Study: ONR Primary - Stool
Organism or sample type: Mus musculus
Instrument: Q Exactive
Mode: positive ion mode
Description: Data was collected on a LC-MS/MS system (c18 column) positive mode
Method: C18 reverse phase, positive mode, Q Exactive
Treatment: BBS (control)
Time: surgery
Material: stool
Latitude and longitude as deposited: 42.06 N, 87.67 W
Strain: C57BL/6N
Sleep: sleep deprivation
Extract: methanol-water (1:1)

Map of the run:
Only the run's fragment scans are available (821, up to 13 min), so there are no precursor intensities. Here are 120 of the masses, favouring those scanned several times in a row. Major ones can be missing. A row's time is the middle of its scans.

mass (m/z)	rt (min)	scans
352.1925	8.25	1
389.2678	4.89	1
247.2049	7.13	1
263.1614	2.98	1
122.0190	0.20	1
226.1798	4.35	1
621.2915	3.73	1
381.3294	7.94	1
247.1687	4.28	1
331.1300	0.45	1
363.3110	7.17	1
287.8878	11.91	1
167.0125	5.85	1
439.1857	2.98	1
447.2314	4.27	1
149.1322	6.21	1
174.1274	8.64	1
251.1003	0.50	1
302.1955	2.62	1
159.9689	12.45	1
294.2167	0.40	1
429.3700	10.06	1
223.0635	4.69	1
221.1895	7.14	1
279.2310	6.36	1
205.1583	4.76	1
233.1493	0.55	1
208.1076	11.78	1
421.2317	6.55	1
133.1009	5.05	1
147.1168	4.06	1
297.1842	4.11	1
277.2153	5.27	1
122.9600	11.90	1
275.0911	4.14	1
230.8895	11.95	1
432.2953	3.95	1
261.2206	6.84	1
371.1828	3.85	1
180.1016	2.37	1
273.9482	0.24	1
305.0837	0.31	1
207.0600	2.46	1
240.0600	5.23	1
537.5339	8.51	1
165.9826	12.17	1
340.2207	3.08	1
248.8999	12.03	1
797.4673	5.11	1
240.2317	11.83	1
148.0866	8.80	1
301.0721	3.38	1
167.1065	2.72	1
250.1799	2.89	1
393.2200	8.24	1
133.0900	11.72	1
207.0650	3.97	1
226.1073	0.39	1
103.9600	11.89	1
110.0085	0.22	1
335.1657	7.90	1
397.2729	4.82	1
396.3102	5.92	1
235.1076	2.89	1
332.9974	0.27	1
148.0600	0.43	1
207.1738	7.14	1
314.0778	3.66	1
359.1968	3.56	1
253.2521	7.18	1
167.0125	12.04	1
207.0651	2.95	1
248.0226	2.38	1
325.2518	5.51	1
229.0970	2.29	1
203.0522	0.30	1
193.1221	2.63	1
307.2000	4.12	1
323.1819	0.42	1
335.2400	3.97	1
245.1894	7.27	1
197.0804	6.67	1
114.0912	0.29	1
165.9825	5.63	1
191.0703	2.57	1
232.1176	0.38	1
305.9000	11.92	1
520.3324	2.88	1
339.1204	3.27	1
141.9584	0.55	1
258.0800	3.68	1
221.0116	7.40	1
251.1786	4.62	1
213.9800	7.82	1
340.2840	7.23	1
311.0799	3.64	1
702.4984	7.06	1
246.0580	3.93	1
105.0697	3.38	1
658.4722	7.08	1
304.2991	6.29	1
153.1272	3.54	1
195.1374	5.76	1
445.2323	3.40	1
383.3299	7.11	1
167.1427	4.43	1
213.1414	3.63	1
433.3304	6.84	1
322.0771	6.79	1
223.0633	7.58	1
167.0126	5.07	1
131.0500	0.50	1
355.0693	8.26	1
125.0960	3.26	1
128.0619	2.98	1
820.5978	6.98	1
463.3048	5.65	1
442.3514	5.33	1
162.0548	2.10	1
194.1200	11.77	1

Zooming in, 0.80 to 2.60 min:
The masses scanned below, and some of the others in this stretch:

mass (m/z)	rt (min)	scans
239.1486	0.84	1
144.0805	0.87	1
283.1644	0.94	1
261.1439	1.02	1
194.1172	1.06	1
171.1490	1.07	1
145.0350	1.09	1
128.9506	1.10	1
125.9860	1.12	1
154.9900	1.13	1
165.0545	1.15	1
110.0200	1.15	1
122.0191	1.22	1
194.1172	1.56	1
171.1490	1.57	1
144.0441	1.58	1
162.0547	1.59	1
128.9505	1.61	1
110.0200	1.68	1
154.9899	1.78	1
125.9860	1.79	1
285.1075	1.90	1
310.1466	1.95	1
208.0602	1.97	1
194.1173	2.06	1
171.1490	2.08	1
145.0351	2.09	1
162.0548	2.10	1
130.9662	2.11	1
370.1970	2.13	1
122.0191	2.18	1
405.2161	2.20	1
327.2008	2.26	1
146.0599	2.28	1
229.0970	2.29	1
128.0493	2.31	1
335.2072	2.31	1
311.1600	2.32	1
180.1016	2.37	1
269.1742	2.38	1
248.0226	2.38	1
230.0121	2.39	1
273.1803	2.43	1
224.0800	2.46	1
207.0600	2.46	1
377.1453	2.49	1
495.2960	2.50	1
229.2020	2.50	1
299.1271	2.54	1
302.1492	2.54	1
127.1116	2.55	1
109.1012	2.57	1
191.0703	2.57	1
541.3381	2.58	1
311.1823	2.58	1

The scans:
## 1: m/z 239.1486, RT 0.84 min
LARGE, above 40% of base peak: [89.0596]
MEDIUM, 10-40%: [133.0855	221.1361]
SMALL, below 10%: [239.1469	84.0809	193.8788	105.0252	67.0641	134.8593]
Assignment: Likely pentaethylene glycol, OCCOCCOCCOCCOCCO (C10H22O6, [M+H]+). Likely class: Organooxygen compounds.
Chance of each structure for C10H22O6 [M+H]+: pentaethylene glycol, OCCOCCOCCOCCOCCO: 87%; something else: 13%
Assigned peaks: m/z 239.1469 C10H23O6+ precursor; m/z 133.0855 C6H13O3+ from *CCOCCOCCO; m/z 89.0596 C4H9O2+ from *CCOCCO

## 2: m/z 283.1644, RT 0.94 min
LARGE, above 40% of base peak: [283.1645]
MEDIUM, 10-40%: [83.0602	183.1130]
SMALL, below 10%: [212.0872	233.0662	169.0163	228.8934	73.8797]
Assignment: Best ion formula, uncertain: C14H23N2O4+. This scan alone may not settle the call.

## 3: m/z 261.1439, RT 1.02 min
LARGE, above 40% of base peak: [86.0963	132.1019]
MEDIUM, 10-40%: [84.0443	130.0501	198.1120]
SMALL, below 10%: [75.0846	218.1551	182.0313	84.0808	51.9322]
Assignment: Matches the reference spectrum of gamma-Glutamylleucine. Formula C11H20N2O5, ion [M+H]+, structure OC(=O)C(CC(C)C)N=C(O)CCC(N)C(=O)O. Isomers are not excluded. (Carboxylic acids and derivatives).
Assigned peaks: m/z 198.1120 C10H16NO3+ (CH5NO2 lost); m/z 132.1019 C6H14NO2+; m/z 130.0501 C5H8NO3+; m/z 86.0963 C5H12N+; m/z 84.0443 C4H6NO+

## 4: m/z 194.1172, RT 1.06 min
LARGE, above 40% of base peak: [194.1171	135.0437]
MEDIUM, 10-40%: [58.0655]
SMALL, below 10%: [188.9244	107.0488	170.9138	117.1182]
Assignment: Tentatively (4-carboxyphenyl)methyl-trimethylazanium, C[N+](C)(C)Cc1ccc(C(=O)O)cc1 or a related isomer (C11H16NO2, [M]+).
Chance of each structure for C11H16NO2 [M]+: (4-carboxyphenyl)methyl-trimethylazanium, C[N+](C)(C)Cc1ccc(C(=O)O)cc1: 50%; (3-carboxyphenyl)methyl-trimethylazanium, C[N+](C)(C)Cc1cccc(C(=O)O)c1: 6%; something else: 44%
Assigned peaks: m/z 194.1171 C11H16NO2+ precursor; m/z 135.0437 C8H7O2+ (C3H9N lost); m/z 107.0488 C7H7O+ (C4H9NO lost); m/z 58.0655 C3H8N+

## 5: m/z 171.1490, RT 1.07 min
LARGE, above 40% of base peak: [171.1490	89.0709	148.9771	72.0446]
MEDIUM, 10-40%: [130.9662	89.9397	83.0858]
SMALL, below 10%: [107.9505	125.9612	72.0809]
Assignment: Tentatively 3-Cyclohexyl-1,1-dimethylurea, CN(C)C(=O)NC1CCCCC1 (C9H18N2O, [M+H]+).
Chance of each structure for C9H18N2O [M+H]+: 3-Cyclohexyl-1,1-dimethylurea, CN(C)C(=O)NC1CCCCC1: 59%; something else: 41%
Assigned peaks: m/z 171.1490 C9H19N2O+ precursor; m/z 89.0709 C3H9N2O+ (C6H10 lost); m/z 83.0858 C6H11+ (C3H8N2O lost); m/z 72.0809 C4H10N+ (C5H9NO lost); m/z 72.0446 C3H6NO+ (C6H13N lost)

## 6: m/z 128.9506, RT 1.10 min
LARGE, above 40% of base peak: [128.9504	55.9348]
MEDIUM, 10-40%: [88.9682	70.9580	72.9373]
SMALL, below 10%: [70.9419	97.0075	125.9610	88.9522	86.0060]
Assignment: Likely inorganic or metal-containing ion.

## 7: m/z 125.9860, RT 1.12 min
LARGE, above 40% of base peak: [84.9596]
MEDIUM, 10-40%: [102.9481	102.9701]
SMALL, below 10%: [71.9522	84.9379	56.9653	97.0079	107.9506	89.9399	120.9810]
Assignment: Likely inorganic or metal-containing ion.

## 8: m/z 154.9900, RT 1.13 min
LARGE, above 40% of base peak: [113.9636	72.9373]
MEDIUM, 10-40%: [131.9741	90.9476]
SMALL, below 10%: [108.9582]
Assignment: Likely inorganic or metal-containing ion.

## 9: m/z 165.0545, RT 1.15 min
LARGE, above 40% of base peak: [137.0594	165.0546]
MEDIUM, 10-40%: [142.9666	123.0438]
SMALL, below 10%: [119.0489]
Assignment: Ion formula C9H9O3+; adduct and structure open.
Assigned peaks: m/z 165.0546 C9H9O3+ precursor; m/z 137.0594 C8H9O2+ (CO lost); m/z 123.0438 C7H7O2+ (C2H2O lost)

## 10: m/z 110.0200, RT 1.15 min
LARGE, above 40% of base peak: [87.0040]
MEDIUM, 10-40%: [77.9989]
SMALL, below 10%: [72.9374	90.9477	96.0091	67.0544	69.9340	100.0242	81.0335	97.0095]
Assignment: Likely inorganic or metal-containing ion. This scan alone may not settle the call.

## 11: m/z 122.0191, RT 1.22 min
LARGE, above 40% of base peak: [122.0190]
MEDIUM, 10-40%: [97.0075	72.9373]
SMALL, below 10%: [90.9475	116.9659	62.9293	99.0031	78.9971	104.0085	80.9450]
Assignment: Mass differences fit H2O to 104.0085. Formula: undetermined. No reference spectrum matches.

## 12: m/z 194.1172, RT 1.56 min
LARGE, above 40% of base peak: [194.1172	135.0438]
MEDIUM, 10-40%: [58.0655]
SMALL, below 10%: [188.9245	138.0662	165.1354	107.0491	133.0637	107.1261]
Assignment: Tentatively (4-carboxyphenyl)methyl-trimethylazanium, C[N+](C)(C)Cc1ccc(C(=O)O)cc1 or a related isomer (C11H16NO2, [M]+).
Chance of each structure for C11H16NO2 [M]+: (4-carboxyphenyl)methyl-trimethylazanium, C[N+](C)(C)Cc1ccc(C(=O)O)cc1: 50%; (3-carboxyphenyl)methyl-trimethylazanium, C[N+](C)(C)Cc1cccc(C(=O)O)c1: 6%; something else: 44%
Assigned peaks: m/z 194.1172 C11H16NO2+ precursor; m/z 135.0438 C8H7O2+ (C3H9N lost); m/z 58.0655 C3H8N+

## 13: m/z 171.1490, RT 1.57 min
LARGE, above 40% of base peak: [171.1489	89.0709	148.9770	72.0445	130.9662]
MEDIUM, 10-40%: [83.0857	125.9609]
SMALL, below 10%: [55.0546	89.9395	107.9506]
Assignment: Tentatively 3-Cyclohexyl-1,1-dimethylurea, CN(C)C(=O)NC1CCCCC1 (C9H18N2O, [M+H]+).
Chance of each structure for C9H18N2O [M+H]+: 3-Cyclohexyl-1,1-dimethylurea, CN(C)C(=O)NC1CCCCC1: 60%; something else: 40%
Assigned peaks: m/z 171.1489 C9H19N2O+ precursor; m/z 89.0709 C3H9N2O+ (C6H10 lost); m/z 83.0857 C6H11+ (C3H8N2O lost); m/z 72.0445 C3H6NO+ (C6H13N lost); m/z 55.0546 C4H7+

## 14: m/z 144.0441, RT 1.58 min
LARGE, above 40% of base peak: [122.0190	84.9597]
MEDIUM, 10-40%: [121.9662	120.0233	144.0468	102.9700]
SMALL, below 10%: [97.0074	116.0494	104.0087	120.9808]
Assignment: Best ion formula, uncertain: C9H6NO+. This scan alone may not settle the call. Much of the strong signal is not assigned to this ion.

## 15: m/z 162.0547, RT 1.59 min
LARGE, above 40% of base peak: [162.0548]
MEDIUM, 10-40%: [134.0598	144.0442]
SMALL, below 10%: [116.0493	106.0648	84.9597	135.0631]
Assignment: C9H8NO2+; most likely C9H7NO2 as [M+H]+. No structure assigned.
Assigned peaks: m/z 162.0548 C9H8NO2+ precursor; m/z 144.0442 C9H6NO+ (H2O lost); m/z 134.0598 C8H8NO+ (CO lost); m/z 116.0493 C8H6N+ (CH2O2 lost); m/z 106.0648 C7H8N+ (C2O2 lost)

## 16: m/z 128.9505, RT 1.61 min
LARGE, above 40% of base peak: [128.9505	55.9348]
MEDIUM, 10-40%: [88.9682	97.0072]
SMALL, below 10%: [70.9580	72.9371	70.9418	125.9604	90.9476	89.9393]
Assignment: Likely inorganic or metal-containing ion.

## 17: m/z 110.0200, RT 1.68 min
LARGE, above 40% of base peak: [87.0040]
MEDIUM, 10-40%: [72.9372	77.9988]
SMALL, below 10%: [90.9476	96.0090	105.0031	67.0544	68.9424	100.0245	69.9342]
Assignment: Likely inorganic or metal-containing ion. This scan alone may not settle the call.

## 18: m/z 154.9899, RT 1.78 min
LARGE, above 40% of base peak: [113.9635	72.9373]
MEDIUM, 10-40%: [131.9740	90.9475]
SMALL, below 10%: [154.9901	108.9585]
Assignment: Likely inorganic or metal-containing ion.

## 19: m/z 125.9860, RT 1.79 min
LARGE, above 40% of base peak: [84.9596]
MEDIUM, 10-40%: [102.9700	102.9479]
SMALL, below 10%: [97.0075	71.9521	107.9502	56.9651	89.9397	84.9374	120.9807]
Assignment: Likely inorganic or metal-containing ion.

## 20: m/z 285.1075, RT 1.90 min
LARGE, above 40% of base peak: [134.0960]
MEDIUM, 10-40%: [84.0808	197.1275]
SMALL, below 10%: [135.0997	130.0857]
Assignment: Candidate ion formulas, none certain: C12H17N2O6+ 0.83. The first would be C12H16N2O6 as [M+H]+. Assuming C12H17N2O6+: fragments: 197.1275 C10H17N2O2+, 134.0960 C9H12N+, 130.0857 C6H12NO2+, 84.0808 C5H10N+. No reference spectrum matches.

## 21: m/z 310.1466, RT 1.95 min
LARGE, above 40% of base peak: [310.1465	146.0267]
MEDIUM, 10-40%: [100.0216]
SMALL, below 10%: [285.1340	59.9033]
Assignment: Best ion formula, uncertain: C16H24NO3S+.
Chance of each structure for C16H23NO3S [M+H]+: CCC(C)(C)c1ccc(OCC2NC(C(=O)O)CS2)cc1: 7%; Cc1ccc(C(C)(C)C)c(OCC2NC(C(=O)O)CS2)c1: 4%; something else: 89%
Assigned peaks: m/z 310.1465 C16H24NO3S+ precursor; m/z 146.0267 C5H8NO2S+; m/z 100.0216 C4H6NS+

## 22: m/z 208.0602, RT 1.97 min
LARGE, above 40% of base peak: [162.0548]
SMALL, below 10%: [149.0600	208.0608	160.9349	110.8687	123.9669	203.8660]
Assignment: Ion formula C10H10NO4+; adduct and structure open.
Chance of each structure for C10H9NO4 [M+H]+: 6,8-dihydroxy-3,4-dihydroisoquinoline-3-carboxylic acid, O=C(O)C1Cc2cc(O)cc(O)c2C=N1: 11%; 2-(3,4-dihydroxy-1H-indol-2-yl)acetic acid, O=C(O)Cc1[nH]c2cccc(O)c2c1O: 4%; 2-(5,7-dihydroxy-1H-indol-3-yl)acetic acid, O=C(O)Cc1c[nH]c2c(O)cc(O)cc12: 3%; something else: 82%
Assigned peaks: m/z 208.0608 C10H10NO4+ precursor; m/z 162.0548 C9H8NO2+ (CH2O2 lost); m/z 149.0600 C9H9O2+ (CHNO2 lost)

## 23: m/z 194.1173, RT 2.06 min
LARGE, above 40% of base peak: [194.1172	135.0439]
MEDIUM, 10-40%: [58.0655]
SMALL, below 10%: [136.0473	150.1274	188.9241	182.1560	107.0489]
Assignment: Tentatively (4-carboxyphenyl)methyl-trimethylazanium, C[N+](C)(C)Cc1ccc(C(=O)O)cc1 or a related isomer (C11H16NO2, [M]+).
Chance of each structure for C11H16NO2 [M]+: (4-carboxyphenyl)methyl-trimethylazanium, C[N+](C)(C)Cc1ccc(C(=O)O)cc1: 50%; (3-carboxyphenyl)methyl-trimethylazanium, C[N+](C)(C)Cc1cccc(C(=O)O)c1: 6%; something else: 44%
Assigned peaks: m/z 194.1172 C11H16NO2+ precursor; m/z 135.0439 C8H7O2+ (C3H9N lost); m/z 58.0655 C3H8N+

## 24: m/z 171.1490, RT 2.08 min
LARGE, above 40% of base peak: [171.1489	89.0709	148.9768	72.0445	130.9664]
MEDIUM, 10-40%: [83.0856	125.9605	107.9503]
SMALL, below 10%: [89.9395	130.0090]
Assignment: Tentatively 3-Cyclohexyl-1,1-dimethylurea, CN(C)C(=O)NC1CCCCC1 (C9H18N2O, [M+H]+).
Chance of each structure for C9H18N2O [M+H]+: 3-Cyclohexyl-1,1-dimethylurea, CN(C)C(=O)NC1CCCCC1: 60%; something else: 40%
Assigned peaks: m/z 171.1489 C9H19N2O+ precursor; m/z 89.0709 C3H9N2O+ (C6H10 lost); m/z 83.0856 C6H11+ (C3H8N2O lost); m/z 72.0445 C3H6NO+ (C6H13N lost)

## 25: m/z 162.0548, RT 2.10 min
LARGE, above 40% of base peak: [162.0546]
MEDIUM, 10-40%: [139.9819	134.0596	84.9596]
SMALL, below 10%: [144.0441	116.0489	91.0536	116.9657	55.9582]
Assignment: Best ion formula, uncertain: C9H8NO2+. Possibly formed in the source.

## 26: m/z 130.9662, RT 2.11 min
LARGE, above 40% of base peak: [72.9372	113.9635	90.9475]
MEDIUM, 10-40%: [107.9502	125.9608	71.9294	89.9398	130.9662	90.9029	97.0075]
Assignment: Likely inorganic or metal-containing ion.

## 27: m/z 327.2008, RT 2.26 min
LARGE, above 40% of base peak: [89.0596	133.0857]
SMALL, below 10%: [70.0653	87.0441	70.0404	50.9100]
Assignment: [M+H]+ of C14H30O8: heptaethylene glycol, OCCOCCOCCOCCOCCOCCOCCO. Likely class: Organooxygen compounds.
Chance of each structure for C14H30O8 [M+H]+: heptaethylene glycol, OCCOCCOCCOCCOCCOCCOCCO: 98%; something else: 2%
Assigned peaks: m/z 133.0857 C6H13O3+ from *CCOCCOCCO; m/z 89.0596 C4H9O2+ from *CCOCCO; m/z 87.0441 C4H7O2+

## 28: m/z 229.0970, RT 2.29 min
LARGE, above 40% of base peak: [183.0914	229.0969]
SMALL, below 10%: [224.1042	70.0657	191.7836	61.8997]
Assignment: C13H13N2O2+; most likely C13H12N2O2 as [M+H]+. No structure assigned.
Assigned peaks: m/z 229.0969 C13H13N2O2+ precursor; m/z 183.0914 C12H11N2+ (CH2O2 lost)

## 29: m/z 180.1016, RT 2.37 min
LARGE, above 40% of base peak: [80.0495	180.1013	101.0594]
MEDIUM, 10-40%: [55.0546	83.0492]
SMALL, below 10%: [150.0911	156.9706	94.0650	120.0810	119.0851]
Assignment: Ion formula C10H14NO2+; adduct and structure open.
Chance of each structure for C10H14NO2 [M]+: carboxybutylpyridinium, O=C(O)CCCC[n+]1ccccc1: 29%; something else: 71%
Assigned peaks: m/z 180.1013 C10H14NO2+ precursor; m/z 150.0911 C9H12NO+ (CH2O lost); m/z 120.0810 C8H10N+ (C2H4O2 lost); m/z 119.0851 C9H11+ (CH3NO2 lost); m/z 101.0594 C5H9O2+ (C5H5N lost); m/z 94.0650 C6H8N+ (C4H6O2 lost); m/z 83.0492 C5H7O+ (C5H7NO lost); m/z 80.0495 C5H6N+; m/z 55.0546 C4H7+

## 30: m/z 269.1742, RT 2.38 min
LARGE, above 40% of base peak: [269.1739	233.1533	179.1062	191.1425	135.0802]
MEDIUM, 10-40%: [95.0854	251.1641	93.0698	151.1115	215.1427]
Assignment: C15H25O4+; most likely C15H24O4 as [M+H]+. No structure assigned.
Chance of each structure for C15H24O4 [M+H]+: Deoxydihydro-artemisinin, CC1CCC2C(C)C(O)OC3OC4(C)CCC1C32O4: 8%; CC1CCC2C(C)COC3OC4(C)CCC1C32OO4: 3%; something else: 89%
Assigned peaks: m/z 269.1739 C15H25O4+ precursor; m/z 251.1641 C15H23O3+ (H2O lost); m/z 233.1533 C15H21O2+ (2 H2O lost); m/z 215.1427 C15H19O+ (3 H2O lost); m/z 191.1425 C13H19O+ (C2H6O3 lost); m/z 179.1062 C11H15O2+ (C4H10O2 lost); m/z 151.1115 C10H15O+; m/z 135.0802 C9H11O+; m/z 95.0854 C7H11+; m/z 93.0698 C7H9+

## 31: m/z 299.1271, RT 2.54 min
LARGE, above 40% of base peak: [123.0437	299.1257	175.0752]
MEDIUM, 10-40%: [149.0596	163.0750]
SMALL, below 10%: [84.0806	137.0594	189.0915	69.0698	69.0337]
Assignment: Ion formula C18H19O4+; adduct and structure open.
Assigned peaks: m/z 299.1257 C18H19O4+ precursor; m/z 189.0915 C12H13O2+; m/z 175.0752 C11H11O2+; m/z 163.0750 C10H11O2+; m/z 149.0596 C9H9O2+; m/z 137.0594 C8H9O2+; m/z 123.0437 C7H7O2+; m/z 69.0698 C5H9+; m/z 69.0337 C4H5O+

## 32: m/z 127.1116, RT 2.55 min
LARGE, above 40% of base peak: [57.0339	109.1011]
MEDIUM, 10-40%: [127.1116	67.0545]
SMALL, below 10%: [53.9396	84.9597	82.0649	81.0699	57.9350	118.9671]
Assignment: C8H15O+; most likely C8H14O as [M+H]+. No structure assigned. Likely class: Organooxygen compounds.
Chance of each structure for C8H14O [M+H]+: octenal, CCCCCC=CC=O: 48%; oct-6-en-3-one, CC=CCCC(=O)CC: 7%; 5-methylhept-2-enal, CCC(C)CC=CC=O: 3%; something else: 42%
Assigned peaks: m/z 127.1116 C8H15O+ precursor; m/z 109.1011 C8H13+ (H2O lost); m/z 67.0545 C5H7+ (C3H8O lost); m/z 57.0339 C3H5O+ (C5H10 lost)

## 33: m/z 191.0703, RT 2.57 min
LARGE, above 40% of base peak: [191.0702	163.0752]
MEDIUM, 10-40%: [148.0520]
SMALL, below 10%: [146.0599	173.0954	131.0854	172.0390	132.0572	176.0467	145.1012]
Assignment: Ion formula C11H11O3+; adduct and structure open. Likely class: Cinnamic acids and derivatives.
Assigned peaks: m/z 191.0702 C11H11O3+ precursor; m/z 163.0752 C10H11O2+ (CO lost); m/z 148.0520 C9H8O2+•

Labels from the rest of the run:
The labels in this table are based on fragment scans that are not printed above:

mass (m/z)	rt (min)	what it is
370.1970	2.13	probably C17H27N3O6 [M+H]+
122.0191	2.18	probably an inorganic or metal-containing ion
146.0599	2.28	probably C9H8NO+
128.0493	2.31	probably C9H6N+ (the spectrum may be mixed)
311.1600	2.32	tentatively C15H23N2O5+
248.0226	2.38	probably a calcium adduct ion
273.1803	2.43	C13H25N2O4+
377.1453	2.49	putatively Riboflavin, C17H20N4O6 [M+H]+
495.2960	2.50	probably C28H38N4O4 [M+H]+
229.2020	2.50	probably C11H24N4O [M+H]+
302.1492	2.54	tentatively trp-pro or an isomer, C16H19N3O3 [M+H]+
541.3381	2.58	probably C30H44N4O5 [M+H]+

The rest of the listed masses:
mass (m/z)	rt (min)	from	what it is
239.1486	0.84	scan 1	likely pentaethylene glycol, C10H22O6 [M+H]+, usually a lab contaminant
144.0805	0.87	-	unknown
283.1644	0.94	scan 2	tentatively C14H23N2O4+
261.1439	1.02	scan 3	putatively gamma-Glutamylleucine or an isomer, C11H20N2O5 [M+H]+
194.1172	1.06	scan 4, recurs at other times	tentatively (4-carboxyphenyl)methyl-trimethylazanium or an isomer, C11H16NO2 [M]+, usually a lab contaminant (perhaps background, or a peak's tail)
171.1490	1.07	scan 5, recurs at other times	tentatively 3-Cyclohexyl-1,1-dimethylurea, C9H18N2O [M+H]+ (perhaps background, or a peak's tail)
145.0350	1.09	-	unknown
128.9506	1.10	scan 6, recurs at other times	probably an inorganic or metal-containing ion (perhaps background, or a peak's tail)
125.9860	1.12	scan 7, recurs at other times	probably an inorganic or metal-containing ion (perhaps background, or a peak's tail)
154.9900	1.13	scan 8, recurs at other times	probably an inorganic or metal-containing ion (perhaps background, or a peak's tail)
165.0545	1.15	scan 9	C9H9O3+
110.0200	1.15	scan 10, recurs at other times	probably an inorganic or metal-containing ion (perhaps background, or a peak's tail)
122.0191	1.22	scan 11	unknown
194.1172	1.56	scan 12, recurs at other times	tentatively (4-carboxyphenyl)methyl-trimethylazanium or an isomer, C11H16NO2 [M]+, usually a lab contaminant (perhaps background, or a peak's tail)
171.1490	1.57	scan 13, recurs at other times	tentatively 3-Cyclohexyl-1,1-dimethylurea, C9H18N2O [M+H]+ (perhaps background, or a peak's tail)
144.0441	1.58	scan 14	tentatively C9H6NO+ (the spectrum may be mixed)
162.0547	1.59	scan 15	probably C9H7NO2 [M+H]+
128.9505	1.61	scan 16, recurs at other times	probably an inorganic or metal-containing ion (perhaps background, or a peak's tail)
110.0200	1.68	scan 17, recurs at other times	probably an inorganic or metal-containing ion (perhaps background, or a peak's tail)
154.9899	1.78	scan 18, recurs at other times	probably an inorganic or metal-containing ion (perhaps background, or a peak's tail)
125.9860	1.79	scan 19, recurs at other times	probably an inorganic or metal-containing ion (perhaps background, or a peak's tail)
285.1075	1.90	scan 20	unknown
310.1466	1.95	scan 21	tentatively C16H24NO3S+
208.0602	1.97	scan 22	C10H10NO4+
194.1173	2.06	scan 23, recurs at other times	tentatively (4-carboxyphenyl)methyl-trimethylazanium or an isomer, C11H16NO2 [M]+, usually a lab contaminant (perhaps background, or a peak's tail)
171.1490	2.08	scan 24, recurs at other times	tentatively 3-Cyclohexyl-1,1-dimethylurea, C9H18N2O [M+H]+ (perhaps background, or a peak's tail)
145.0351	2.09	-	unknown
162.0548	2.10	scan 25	tentatively C9H8NO2+
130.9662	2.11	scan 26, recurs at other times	probably an inorganic or metal-containing ion (perhaps background, or a peak's tail)
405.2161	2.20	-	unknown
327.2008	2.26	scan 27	heptaethylene glycol, C14H30O8 [M+H]+, usually a lab contaminant
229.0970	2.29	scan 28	probably C13H12N2O2 [M+H]+
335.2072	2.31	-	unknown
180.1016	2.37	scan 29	C10H14NO2+
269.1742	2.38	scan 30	probably C15H24O4 [M+H]+
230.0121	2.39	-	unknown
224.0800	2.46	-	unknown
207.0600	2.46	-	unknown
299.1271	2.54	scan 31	C18H19O4+
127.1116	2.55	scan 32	probably C8H14O [M+H]+
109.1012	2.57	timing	probably [M+H-H2O]+ of the molecule that gives 127.1116 (C8H14O)
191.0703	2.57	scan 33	C11H11O3+
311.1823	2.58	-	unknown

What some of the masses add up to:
- At 2.55 min, 2 masses probably come from one molecule, C8H14O: 127.1116 [M+H]+ and 109.1012 [M+H-H2O]+.